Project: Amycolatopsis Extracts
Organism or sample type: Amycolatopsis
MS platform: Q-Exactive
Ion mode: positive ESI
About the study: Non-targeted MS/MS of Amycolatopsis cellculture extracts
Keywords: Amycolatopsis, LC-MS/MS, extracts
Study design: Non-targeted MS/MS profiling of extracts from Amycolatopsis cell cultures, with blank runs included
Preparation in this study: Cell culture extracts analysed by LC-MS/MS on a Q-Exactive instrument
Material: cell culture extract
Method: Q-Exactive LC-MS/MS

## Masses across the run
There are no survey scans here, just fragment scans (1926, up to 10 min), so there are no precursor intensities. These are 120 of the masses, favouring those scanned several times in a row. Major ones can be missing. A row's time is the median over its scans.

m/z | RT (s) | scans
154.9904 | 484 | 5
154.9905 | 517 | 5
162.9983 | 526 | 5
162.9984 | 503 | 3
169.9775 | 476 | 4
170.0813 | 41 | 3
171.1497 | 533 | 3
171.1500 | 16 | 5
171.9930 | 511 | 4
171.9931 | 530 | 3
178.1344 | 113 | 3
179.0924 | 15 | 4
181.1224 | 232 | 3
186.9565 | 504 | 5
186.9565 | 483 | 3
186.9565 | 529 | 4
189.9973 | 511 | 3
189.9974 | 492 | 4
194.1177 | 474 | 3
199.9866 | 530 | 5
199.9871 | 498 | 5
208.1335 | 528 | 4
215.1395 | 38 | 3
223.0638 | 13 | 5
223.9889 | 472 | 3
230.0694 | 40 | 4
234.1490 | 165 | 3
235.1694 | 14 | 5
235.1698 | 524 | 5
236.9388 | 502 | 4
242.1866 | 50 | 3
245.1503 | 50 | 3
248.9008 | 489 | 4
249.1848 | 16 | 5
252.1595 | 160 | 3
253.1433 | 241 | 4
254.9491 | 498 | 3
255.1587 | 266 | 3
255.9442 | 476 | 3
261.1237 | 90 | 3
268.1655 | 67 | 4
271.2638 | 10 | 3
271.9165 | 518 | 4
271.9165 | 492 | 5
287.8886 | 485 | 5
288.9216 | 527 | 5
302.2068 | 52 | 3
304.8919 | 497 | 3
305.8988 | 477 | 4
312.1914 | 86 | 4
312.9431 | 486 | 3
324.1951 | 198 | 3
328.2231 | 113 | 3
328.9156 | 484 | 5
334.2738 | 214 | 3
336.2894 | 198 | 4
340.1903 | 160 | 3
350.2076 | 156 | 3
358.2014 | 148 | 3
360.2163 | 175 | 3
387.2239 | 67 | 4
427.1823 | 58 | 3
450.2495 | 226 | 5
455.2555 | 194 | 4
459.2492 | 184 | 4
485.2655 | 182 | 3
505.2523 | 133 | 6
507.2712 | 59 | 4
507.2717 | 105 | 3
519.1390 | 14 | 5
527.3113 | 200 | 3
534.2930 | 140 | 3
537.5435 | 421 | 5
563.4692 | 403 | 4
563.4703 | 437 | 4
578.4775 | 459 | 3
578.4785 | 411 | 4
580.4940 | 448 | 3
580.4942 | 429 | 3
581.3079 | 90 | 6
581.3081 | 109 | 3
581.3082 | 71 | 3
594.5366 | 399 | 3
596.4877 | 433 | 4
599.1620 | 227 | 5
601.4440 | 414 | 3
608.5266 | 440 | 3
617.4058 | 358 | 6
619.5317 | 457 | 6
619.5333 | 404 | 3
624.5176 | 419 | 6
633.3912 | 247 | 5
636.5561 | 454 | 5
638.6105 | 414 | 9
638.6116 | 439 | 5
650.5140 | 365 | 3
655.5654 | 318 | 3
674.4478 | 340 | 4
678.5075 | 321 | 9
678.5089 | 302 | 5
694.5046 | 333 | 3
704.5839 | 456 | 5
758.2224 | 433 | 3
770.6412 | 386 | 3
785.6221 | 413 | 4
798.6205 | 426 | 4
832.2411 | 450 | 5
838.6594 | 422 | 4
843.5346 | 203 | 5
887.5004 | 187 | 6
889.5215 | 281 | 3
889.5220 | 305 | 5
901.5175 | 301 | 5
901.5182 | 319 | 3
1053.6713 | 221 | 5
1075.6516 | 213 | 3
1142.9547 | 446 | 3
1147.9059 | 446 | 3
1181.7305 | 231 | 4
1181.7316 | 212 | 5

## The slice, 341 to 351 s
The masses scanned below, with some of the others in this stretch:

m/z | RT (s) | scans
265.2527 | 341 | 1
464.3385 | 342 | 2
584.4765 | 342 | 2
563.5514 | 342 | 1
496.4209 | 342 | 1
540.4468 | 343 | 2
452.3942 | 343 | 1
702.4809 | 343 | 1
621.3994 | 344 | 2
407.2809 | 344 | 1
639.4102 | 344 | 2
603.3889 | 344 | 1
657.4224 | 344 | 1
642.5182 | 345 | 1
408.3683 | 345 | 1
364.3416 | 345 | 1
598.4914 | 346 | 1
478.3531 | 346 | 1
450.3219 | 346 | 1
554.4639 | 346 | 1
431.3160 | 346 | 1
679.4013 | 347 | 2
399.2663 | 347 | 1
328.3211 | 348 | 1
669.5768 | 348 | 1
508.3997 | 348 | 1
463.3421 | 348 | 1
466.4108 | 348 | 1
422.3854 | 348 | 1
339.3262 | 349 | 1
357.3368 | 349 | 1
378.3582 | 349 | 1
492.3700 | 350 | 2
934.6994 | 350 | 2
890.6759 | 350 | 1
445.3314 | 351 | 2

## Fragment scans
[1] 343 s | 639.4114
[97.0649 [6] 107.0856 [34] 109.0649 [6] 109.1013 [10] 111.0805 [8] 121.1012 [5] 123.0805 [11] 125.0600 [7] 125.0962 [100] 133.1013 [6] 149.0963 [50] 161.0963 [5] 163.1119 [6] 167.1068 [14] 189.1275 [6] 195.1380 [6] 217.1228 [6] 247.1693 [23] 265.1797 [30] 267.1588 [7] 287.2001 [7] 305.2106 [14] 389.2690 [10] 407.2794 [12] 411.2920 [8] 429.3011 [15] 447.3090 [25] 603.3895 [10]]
The ion is C35H59O10+. Likely class: Fatty Acyls.
Assigned peaks:
- 97.0649 C6H9O+
- 107.0856 C8H11+
- 109.0649 C7H9O+
- 109.1013 C8H13+
- 111.0805 C7H11O+
- 121.1012 C9H13+
- 123.0805 C8H11O+
- 125.0600 C7H9O2+
- 125.0962 C8H13O+
- 133.1013 C10H13+
- 149.0963 C10H13O+
- 161.0963 C11H13O+
- 163.1119 C11H15O+
- 167.1068 C10H15O2+
- 189.1275 C13H17O+
- 195.1380 C12H19O2+
- 217.1228 C14H17O2+
- 247.1693 C16H23O2+
- 265.1797 C16H25O3+
- 267.1588 C15H23O4+
- 287.2001 C19H27O2+
- 305.2106 C19H29O3+
- 389.2690 C24H37O4+
- 407.2794 C24H39O5+
- 429.3011 C27H41O4+
- 447.3090 C27H43O5+
- 603.3895 C35H55O8+ (2 H2O lost)

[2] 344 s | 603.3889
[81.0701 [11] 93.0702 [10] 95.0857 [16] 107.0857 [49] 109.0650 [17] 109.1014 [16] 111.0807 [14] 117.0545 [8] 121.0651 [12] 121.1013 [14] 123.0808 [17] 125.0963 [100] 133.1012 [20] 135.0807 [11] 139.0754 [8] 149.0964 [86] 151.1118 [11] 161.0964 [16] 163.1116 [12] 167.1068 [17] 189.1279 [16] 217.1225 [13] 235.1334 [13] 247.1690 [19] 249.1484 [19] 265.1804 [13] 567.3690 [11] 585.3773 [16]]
Ion formula probably C35H55O8+.
Assigned peaks:
- 81.0701 C6H9+
- 93.0702 C7H9+
- 95.0857 C7H11+
- 107.0857 C8H11+
- 109.0650 C7H9O+
- 109.1014 C8H13+
- 111.0807 C7H11O+
- 117.0545 C5H9O3+
- 121.0651 C8H9O+
- 121.1013 C9H13+
- 123.0808 C8H11O+
- 125.0963 C8H13O+
- 133.1012 C10H13+
- 135.0807 C9H11O+
- 139.0754 C8H11O2+
- 149.0964 C10H13O+
- 151.1118 C10H15O+
- 161.0964 C11H13O+
- 163.1116 C11H15O+
- 167.1068 C10H15O2+
- 189.1279 C13H17O+
- 217.1225 C14H17O2+
- 235.1334 C14H19O3+
- 247.1690 C16H23O2+
- 249.1484 C15H21O3+
- 265.1804 C16H25O3+
- 567.3690 C35H51O6+ (2 H2O lost)
- 585.3773 C35H53O7+ (H2O lost)

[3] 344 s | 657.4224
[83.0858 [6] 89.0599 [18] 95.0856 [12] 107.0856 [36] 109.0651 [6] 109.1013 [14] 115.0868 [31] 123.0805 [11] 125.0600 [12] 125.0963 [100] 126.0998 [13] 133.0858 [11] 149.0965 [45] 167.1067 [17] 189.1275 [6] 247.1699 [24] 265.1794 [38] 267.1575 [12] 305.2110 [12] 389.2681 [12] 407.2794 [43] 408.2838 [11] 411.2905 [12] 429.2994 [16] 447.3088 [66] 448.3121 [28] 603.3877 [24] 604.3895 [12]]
Tentatively Monensin B, COC(C(C)C(=O)O)C(C)C1OC2(CCC(C)(C3CCC(C)(C4OC(C5OC(O)(CO)C(C)CC5C)CC4C)O3)O2)CC(O)C1C or a related isomer (C35H60O11, [M+H]+). Likely class: Fatty Acyls.
Structure candidates for C35H60O11 [M+H]+, most likely first:
- Monensin B, COC(C(C)C(=O)O)C(C)C1OC2(CCC(C)(C3CCC(C)(C4OC(C5OC(O)(CO)C(C)CC5C)CC4C)O3)O2)CC(O)C1C (28%)
- CCC1(C2OC(C3OC(O)(CO)C(C)CC3C)CC2C)CCC(C2(C)CCC3(CC(O)C(C)C(C(C)C(O)C(C)C(=O)O)O3)O2)O1 (3%)
- none of these (69%)
Assigned peaks:
- 83.0858 C6H11+
- 89.0599 C4H9O2+
- 95.0856 C7H11+
- 107.0856 C8H11+
- 109.0651 C7H9O+
- 109.1013 C8H13+
- 123.0805 C8H11O+
- 125.0600 C7H9O2+
- 125.0963 C8H13O+
- 133.0858 C6H13O3+
- 149.0965 C10H13O+
- 167.1067 C10H15O2+
- 189.1275 C13H17O+
- 247.1699 C16H23O2+
- 265.1794 C16H25O3+
- 305.2110 C19H29O3+
- 389.2681 C24H37O4+
- 407.2794 C24H39O5+
- 447.3088 C27H43O5+
- 603.3877 C35H55O8+ (3 H2O lost)

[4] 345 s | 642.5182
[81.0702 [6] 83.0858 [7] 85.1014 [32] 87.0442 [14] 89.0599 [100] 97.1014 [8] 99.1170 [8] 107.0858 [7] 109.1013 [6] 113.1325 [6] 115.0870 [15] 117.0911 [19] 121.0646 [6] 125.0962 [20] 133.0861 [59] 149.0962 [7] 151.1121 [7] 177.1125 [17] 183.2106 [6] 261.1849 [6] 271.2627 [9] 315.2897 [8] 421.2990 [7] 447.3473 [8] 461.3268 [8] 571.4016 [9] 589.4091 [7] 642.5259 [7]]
Likely formula C33H68O10 ([M+NH4]+, ion C33H72NO10+).
Structure candidates for C33H68O10 [M+NH4]+, most likely first:
- CCCCCCCCCCCCCCCOCCOCCOCCOCCOCCOCCOCCOCCOCCO (48%)
- none of these (52%)
Assigned peaks:
- 81.0702 C6H9+
- 83.0858 C6H11+
- 85.1014 C6H13+
- 87.0442 C4H7O2+
- 89.0599 C4H9O2+
- 97.1014 C7H13+
- 99.1170 C7H15+
- 107.0858 C8H11+
- 109.1013 C8H13+
- 113.1325 C8H17+
- 117.0911 C6H13O2+
- 121.0646 C8H9O+
- 125.0962 C8H13O+
- 133.0861 C6H13O3+
- 149.0962 C10H13O+
- 151.1121 C10H15O+
- 177.1125 C8H17O4+
- 183.2106 C13H27+
- 261.1849 C17H25O2+
- 271.2627 C17H35O2+
- 315.2897 C19H39O3+

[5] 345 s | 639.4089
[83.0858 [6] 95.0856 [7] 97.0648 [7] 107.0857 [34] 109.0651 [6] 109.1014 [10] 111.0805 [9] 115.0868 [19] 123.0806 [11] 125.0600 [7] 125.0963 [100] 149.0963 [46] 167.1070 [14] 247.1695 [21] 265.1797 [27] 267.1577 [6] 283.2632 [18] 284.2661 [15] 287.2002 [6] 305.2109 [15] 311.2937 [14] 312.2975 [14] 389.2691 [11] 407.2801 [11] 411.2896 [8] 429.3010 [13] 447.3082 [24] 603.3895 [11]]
Elutes with scan 3, and together they fit one molecule, C35H60O11, as [M+H]+ there and [M+H-H2O]+ here. The ion is then C35H59O10+.
Assigned peaks:
- 83.0858 C6H11+
- 95.0856 C7H11+
- 97.0648 C6H9O+
- 107.0857 C8H11+
- 109.0651 C7H9O+
- 109.1014 C8H13+
- 111.0805 C7H11O+
- 123.0806 C8H11O+
- 125.0600 C7H9O2+
- 125.0963 C8H13O+
- 149.0963 C10H13O+
- 167.1070 C10H15O2+
- 247.1695 C16H23O2+
- 265.1797 C16H25O3+
- 283.2632 C18H35O2+
- 287.2002 C19H27O2+
- 305.2109 C19H29O3+
- 311.2937 C20H39O2+
- 389.2691 C24H37O4+
- 407.2801 C24H39O5+
- 429.3010 C27H41O4+
- 603.3895 C35H55O8+ (2 H2O lost)

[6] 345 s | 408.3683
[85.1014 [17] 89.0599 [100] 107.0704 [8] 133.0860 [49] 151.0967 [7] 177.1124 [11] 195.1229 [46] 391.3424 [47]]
Tentatively 2-[2-[2-(2-tetradecoxyethoxy)ethoxy]ethoxy]ethanol, CCCCCCCCCCCCCCOCCOCCOCCOCCO or a related isomer (C22H46O5, [M+NH4]+).
Assigned peaks:
- 85.1014 C6H13+
- 107.0704 C4H11O3+
- 151.0967 C6H15O4+
- 195.1229 C8H19O5+
- 391.3424 C22H47O5+ (NH3 lost)

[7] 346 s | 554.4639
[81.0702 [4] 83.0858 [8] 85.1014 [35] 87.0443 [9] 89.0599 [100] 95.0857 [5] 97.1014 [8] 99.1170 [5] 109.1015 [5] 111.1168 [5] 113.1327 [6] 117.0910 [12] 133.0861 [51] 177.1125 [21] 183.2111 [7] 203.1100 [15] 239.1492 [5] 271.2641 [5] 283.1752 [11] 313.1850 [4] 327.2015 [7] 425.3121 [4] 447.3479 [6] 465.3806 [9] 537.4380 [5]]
Likely formula C29H60O8 ([M+NH4]+, ion C29H64NO8+). Likely class: Organooxygen compounds.
Structure candidates for C29H60O8 [M+NH4]+, most likely first:
- CCCCCCCCCCCCCCCOCCOCCOCCOCCOCCOCCOCCO (48%)
- none of these (52%)
Assigned peaks:
- 81.0702 C6H9+
- 83.0858 C6H11+
- 85.1014 C6H13+
- 87.0443 C4H7O2+
- 95.0857 C7H11+
- 97.1014 C7H13+
- 99.1170 C7H15+
- 109.1015 C8H13+
- 111.1168 C8H15+
- 113.1327 C8H17+
- 117.0910 C6H13O2+
- 183.2111 C13H27+
- 239.1492 C10H23O6+
- 271.2641 C17H35O2+
- 283.1752 C12H27O7+
- 313.1850 C13H29O8+
- 327.2015 C14H31O8+
- 425.3121 C21H45O8+
- 465.3806 C25H53O7+ (C4H11NO lost)
- 537.4380 C29H61O8+ (NH3 lost)

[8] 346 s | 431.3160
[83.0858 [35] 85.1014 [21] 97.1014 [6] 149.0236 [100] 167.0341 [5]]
Ion formula probably C27H43O4+. This spectrum alone may not be enough to confirm it.
Structure candidates, most likely first:
- CC(CCCC(C)(O)C(=O)O)C1CCC2C3C(O)CC4CC(O)CCC4(C)C3CC(O)C12C as [M+H-2H2O]+ (8%)
- CC(=CCCC(C)C1CCC2C3C(O)CC4CC(O)CCC4(C)C3CC(O)C12C)C(=O)O as [M+H-H2O]+ (3%)
- none of these (89%)
Assigned peaks:
- 83.0858 C6H11+
- 85.1014 C6H13+
- 97.1014 C7H13+
- 149.0236 C8H5O3+
- 167.0341 C8H7O4+

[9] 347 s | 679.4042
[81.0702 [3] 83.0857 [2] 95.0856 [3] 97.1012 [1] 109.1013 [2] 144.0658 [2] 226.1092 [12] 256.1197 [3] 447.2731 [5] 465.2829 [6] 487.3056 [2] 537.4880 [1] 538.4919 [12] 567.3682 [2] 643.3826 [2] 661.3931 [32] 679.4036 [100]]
Likely formula C35H60O11 ([M+Na]+, ion C35H60NaO11+). Another ion of the same compound would help confirm this.
Assigned peaks:
- 81.0702 C6H9+
- 83.0857 C6H11+
- 95.0856 C7H11+
- 97.1012 C7H13+
- 109.1013 C8H13+
- 487.3056 C27H44NaO6+
- 661.3931 C35H58NaO10+ (H2O lost)
- 679.4036 C35H60NaO11+ (precursor)

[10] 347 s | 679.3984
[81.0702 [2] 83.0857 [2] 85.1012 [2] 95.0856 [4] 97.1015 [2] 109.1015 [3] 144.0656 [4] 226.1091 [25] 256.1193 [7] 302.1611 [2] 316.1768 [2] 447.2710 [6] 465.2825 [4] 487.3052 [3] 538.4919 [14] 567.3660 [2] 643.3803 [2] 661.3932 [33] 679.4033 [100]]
Fragments with one fitting formula: 144.0656 C6H10NO3+, 109.1015 C8H13+, 97.1015 C7H13+, 95.0856 C7H11+, 83.0857 C6H11+, 81.0702 C6H9+.

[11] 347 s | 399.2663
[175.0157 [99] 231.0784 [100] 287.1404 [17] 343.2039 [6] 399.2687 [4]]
Likely formula C22H39O4P ([M+H]+, ion C22H40O4P+).
Structure candidates for C22H39O4P [M+H]+, most likely first:
- dibutyl [4-(2,4,4-trimethylpentan-2-yl)phenyl] phosphate, CCCCOP(=O)(OCCCC)Oc1ccc(C(C)(C)CC(C)(C)C)cc1 (12%)
- bis(2-ethylhexyl) phenyl phosphate, CCCCC(CC)COP(=O)(OCC(CC)CCCC)Oc1ccccc1 (5%)
- [2,4-di(butan-2-yl)phenyl] octyl hydrogen phosphate, CCCCCCCCOP(=O)(O)Oc1ccc(C(C)CC)cc1C(C)CC (4%)
- CC(C)COP(=O)(OCC(C)C)Oc1ccc(C(C)(C)CC(C)(C)C)cc1 (3%)
- none of these (76%)
Assigned peaks:
- 175.0157 C6H8O4P+
- 231.0784 C10H16O4P+
- 287.1404 C14H24O4P+
- 343.2039 C18H32O4P+ (C4H8 lost)
- 399.2687 C22H40O4P+ (precursor)

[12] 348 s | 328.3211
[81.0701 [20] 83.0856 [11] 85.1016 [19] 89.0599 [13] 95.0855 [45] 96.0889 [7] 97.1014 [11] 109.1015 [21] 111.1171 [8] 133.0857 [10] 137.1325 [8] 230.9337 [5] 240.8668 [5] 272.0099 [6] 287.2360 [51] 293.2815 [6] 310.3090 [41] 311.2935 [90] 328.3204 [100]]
The ion is C20H42NO2+.
Assigned peaks:
- 81.0701 C6H9+
- 83.0856 C6H11+
- 85.1016 C6H13+
- 95.0855 C7H11+
- 97.1014 C7H13+
- 109.1015 C8H13+
- 111.1171 C8H15+
- 137.1325 C10H17+
- 311.2935 C20H39O2+ (NH3 lost)
- 328.3204 C20H42NO2+ (precursor)

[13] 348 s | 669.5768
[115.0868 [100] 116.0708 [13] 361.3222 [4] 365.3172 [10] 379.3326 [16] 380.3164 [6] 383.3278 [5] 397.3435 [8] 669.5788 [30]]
Likely formula C39H76N2O6 ([M+H]+, ion C39H77N2O6+).
Structure candidates for C39H76N2O6 [M+H]+, most likely first:
- CCCCCCCCCCCCCCCC(CC(=O)NC(CCCN)C(=O)O)OC(=O)CC(O)CCCCCCCCCCCCC (in silico) (6%)
- CC(C)CCCCCCCCCCCC(O)CC(=O)OC(CCCCCCCCCCCC(C)C)CC(=O)NC(CCCN)C(=O)O (in silico) (4%)
- none of these (90%)
Assigned peaks:
- 115.0868 C5H11N2O+
- 116.0708 C5H10NO2+
- 361.3222 C23H41N2O+
- 365.3172 C22H41N2O2+
- 379.3326 C23H43N2O2+
- 380.3164 C23H42NO3+
- 383.3278 C22H43N2O3+
- 397.3435 C23H45N2O3+
- 669.5788 C39H77N2O6+ (precursor)

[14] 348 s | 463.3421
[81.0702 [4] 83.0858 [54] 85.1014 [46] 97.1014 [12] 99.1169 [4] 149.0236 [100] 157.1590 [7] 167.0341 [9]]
The ion is C28H47O5+.
Assigned peaks:
- 81.0702 C6H9+
- 83.0858 C6H11+
- 85.1014 C6H13+
- 97.1014 C7H13+
- 99.1169 C7H15+
- 149.0236 C8H5O3+
- 157.1590 C10H21O+
- 167.0341 C8H7O4+

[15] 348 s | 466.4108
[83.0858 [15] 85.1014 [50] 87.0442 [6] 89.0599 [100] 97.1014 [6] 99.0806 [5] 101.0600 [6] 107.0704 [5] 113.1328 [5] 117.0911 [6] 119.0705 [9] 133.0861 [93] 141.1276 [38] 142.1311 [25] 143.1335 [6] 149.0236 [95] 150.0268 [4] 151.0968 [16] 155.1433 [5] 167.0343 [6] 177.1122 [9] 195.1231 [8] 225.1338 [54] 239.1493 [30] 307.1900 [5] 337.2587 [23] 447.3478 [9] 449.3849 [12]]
Tentatively CCCCCCCCCCCCCCCOCCOCCOCCOCCOCCO or a related isomer (C25H52O6, [M+NH4]+).
Structure candidates for C25H52O6 [M+NH4]+, most likely first:
- CCCCCCCCCCCCCCCOCCOCCOCCOCCOCCO (20%)
- none of these (80%)
Assigned peaks:
- 83.0858 C6H11+
- 85.1014 C6H13+
- 87.0442 C4H7O2+
- 97.1014 C7H13+
- 99.0806 C6H11O+
- 101.0600 C5H9O2+
- 107.0704 C4H11O3+
- 113.1328 C8H17+
- 117.0911 C6H13O2+
- 119.0705 C5H11O3+
- 141.1276 C9H17O+
- 151.0968 C6H15O4+
- 155.1433 C10H19O+
- 195.1231 C8H19O5+
- 225.1338 C9H21O6+
- 239.1493 C10H23O6+
- 337.2587 C17H37O6+
- 449.3849 C25H53O6+ (NH3 lost)

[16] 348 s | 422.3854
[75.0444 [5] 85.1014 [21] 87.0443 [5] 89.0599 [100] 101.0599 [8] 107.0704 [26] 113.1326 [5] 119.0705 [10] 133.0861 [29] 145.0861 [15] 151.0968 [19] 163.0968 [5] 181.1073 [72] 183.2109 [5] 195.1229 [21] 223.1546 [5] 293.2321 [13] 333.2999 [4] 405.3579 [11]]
Ion formula probably C23H52NO5+.
Assigned peaks:
- 75.0444 C3H7O2+
- 85.1014 C6H13+
- 87.0443 C4H7O2+
- 101.0599 C5H9O2+
- 107.0704 C4H11O3+
- 113.1326 C8H17+
- 119.0705 C5H11O3+
- 145.0861 C7H13O3+
- 151.0968 C6H15O4+
- 163.0968 C7H15O4+
- 181.1073 C7H17O5+
- 183.2109 C13H27+
- 195.1229 C8H19O5+
- 223.1546 C10H23O5+
- 293.2321 C15H33O5+
- 333.2999 C19H41O4+ (C4H11NO lost)
- 405.3579 C23H49O5+ (NH3 lost)

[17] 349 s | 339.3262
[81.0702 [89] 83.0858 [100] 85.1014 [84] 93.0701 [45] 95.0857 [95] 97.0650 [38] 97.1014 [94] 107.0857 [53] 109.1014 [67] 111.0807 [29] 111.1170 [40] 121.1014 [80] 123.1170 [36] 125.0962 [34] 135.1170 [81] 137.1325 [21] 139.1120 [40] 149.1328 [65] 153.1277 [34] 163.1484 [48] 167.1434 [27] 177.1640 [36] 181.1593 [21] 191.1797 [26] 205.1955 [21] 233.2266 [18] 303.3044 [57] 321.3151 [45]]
Tentatively the lipid FA 18:1 ester of butanol (C22H42O2, [M+H]+).
Assigned peaks:
- 81.0702 C6H9+
- 83.0858 C6H11+
- 85.1014 C6H13+
- 93.0701 C7H9+
- 95.0857 C7H11+
- 97.0650 C6H9O+
- 97.1014 C7H13+
- 107.0857 C8H11+
- 109.1014 C8H13+
- 111.0807 C7H11O+
- 111.1170 C8H15+
- 121.1014 C9H13+
- 123.1170 C9H15+
- 125.0962 C8H13O+
- 135.1170 C10H15+
- 137.1325 C10H17+
- 139.1120 C9H15O+
- 149.1328 C11H17+
- 153.1277 C10H17O+
- 163.1484 C12H19+
- 167.1434 C11H19O+
- 177.1640 C13H21+
- 181.1593 C12H21O+
- 303.3044 C22H39+ (2 H2O lost)
- 321.3151 C22H41O+ (H2O lost)

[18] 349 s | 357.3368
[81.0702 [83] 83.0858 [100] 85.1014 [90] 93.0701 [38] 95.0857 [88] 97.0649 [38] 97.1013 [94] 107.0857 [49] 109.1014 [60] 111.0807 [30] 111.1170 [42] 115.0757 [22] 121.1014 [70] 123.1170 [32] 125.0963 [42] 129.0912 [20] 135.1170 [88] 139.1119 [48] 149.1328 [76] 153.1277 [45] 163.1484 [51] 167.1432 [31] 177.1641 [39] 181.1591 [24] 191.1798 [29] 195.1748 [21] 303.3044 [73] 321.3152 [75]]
Level 3: related to the [M+H]+ ion of 16-hydroxypalmitic acid, O=C(O)CCCCCCCCCCCCCCCO, with +C6H12 (+84.0939 Da). That gives C22H44O3 ([M+H]+). Probably C6H12 more (longer chain); the site is not known. The scaffold is a hypothesis.
Assigned peaks:
- 81.0702 C6H9+
- 83.0858 C6H11+
- 85.1014 C6H13+
- 93.0701 C7H9+
- 95.0857 C7H11+
- 97.0649 C6H9O+
- 97.1013 C7H13+
- 107.0857 C8H11+
- 109.1014 C8H13+
- 111.0807 C7H11O+
- 111.1170 C8H15+
- 115.0757 C6H11O2+
- 121.1014 C9H13+
- 123.1170 C9H15+
- 125.0963 C8H13O+
- 129.0912 C7H13O2+
- 135.1170 C10H15+
- 139.1119 C9H15O+
- 149.1328 C11H17+
- 153.1277 C10H17O+
- 163.1484 C12H19+
- 167.1432 C11H19O+
- 177.1641 C13H21+
- 181.1591 C12H21O+
- 191.1798 C14H23+
- 195.1748 C13H23O+
- 303.3044 C22H39+ (3 H2O lost)
- 321.3152 C22H41O+ (2 H2O lost)

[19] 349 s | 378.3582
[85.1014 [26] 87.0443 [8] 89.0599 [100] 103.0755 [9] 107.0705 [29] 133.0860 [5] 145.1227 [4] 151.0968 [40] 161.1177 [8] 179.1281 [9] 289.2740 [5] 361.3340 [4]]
Tentatively 2-[2-(2-pentadecoxyethoxy)ethoxy]ethanol, CCCCCCCCCCCCCCCOCCOCCOCCO or a related isomer (C21H44O4, [M+NH4]+).
Assigned peaks:
- 85.1014 C6H13+
- 87.0443 C4H7O2+
- 103.0755 C5H11O2+
- 107.0705 C4H11O3+
- 145.1227 C8H17O2+
- 151.0968 C6H15O4+
- 161.1177 C8H17O3+
- 179.1281 C8H19O4+
- 289.2740 C17H37O3+ (C4H11NO lost)

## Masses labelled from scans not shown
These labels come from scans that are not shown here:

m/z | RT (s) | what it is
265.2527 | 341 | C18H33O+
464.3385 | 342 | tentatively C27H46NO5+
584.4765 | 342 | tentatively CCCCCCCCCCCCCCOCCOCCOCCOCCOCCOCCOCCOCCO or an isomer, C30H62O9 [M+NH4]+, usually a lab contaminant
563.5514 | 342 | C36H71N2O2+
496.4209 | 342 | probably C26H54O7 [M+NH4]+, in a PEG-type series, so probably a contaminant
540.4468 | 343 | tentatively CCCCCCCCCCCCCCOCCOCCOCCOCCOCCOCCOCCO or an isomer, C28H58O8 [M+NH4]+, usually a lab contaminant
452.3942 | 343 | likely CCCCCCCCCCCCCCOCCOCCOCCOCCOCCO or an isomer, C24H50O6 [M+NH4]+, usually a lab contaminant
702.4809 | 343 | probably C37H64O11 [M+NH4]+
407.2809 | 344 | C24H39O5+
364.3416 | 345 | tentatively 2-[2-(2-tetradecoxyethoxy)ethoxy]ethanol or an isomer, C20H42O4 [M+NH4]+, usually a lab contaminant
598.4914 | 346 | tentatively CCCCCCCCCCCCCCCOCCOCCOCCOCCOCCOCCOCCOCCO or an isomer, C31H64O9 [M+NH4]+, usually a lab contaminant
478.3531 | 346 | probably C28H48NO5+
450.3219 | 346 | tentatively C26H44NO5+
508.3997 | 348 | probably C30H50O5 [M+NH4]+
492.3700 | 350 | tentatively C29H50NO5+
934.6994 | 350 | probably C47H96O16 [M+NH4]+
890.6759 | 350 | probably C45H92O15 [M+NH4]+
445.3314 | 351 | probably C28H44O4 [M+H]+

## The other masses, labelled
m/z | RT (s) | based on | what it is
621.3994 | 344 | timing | probably [M+H-2H2O]+ of the molecule that gives 657.4224 (tentatively Monensin B or an isomer)
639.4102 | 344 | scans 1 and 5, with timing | probably [M+H-H2O]+ of the molecule that gives 657.4224 (tentatively Monensin B or an isomer)
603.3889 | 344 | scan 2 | tentatively C35H55O8+
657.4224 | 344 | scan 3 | tentatively Monensin B or an isomer, C35H60O11 [M+H]+
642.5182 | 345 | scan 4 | probably C33H68O10 [M+NH4]+
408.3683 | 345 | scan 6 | tentatively 2-[2-[2-(2-tetradecoxyethoxy)ethoxy]ethoxy]ethanol or an isomer, C22H46O5 [M+NH4]+, usually a lab contaminant
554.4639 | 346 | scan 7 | probably C29H60O8 [M+NH4]+
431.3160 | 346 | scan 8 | tentatively C27H43O4+
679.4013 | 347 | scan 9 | probably C35H60O11 [M+Na]+
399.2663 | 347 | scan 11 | probably C22H39O4P [M+H]+
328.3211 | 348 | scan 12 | C20H42NO2+
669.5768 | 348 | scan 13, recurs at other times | probably C39H76N2O6 [M+H]+ (perhaps background, or a peak's tail)
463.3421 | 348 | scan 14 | C28H47O5+
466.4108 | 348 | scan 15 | tentatively CCCCCCCCCCCCCCCOCCOCCOCCOCCOCCO or an isomer, C25H52O6 [M+NH4]+, usually a lab contaminant
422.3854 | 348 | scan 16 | tentatively C23H52NO5+
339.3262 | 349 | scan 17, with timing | tentatively FA 18:1 ester of butanol, C22H42O2 [M+H]+, though it may just be [M+H-H2O]+ of the molecule that gives 357.3368 (C22H44O3)
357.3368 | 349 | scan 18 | probably C22H44O3 [M+H]+
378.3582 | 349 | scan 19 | tentatively 2-[2-(2-pentadecoxyethoxy)ethoxy]ethanol or an isomer, C21H44O4 [M+NH4]+, usually a lab contaminant

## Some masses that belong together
- At 344 s, 3 masses probably come from one molecule, tentatively Monensin B or an isomer (C35H60O11): 657.4224 [M+H]+, 639.4102 [M+H-H2O]+ and 621.3994 [M+H-2H2O]+.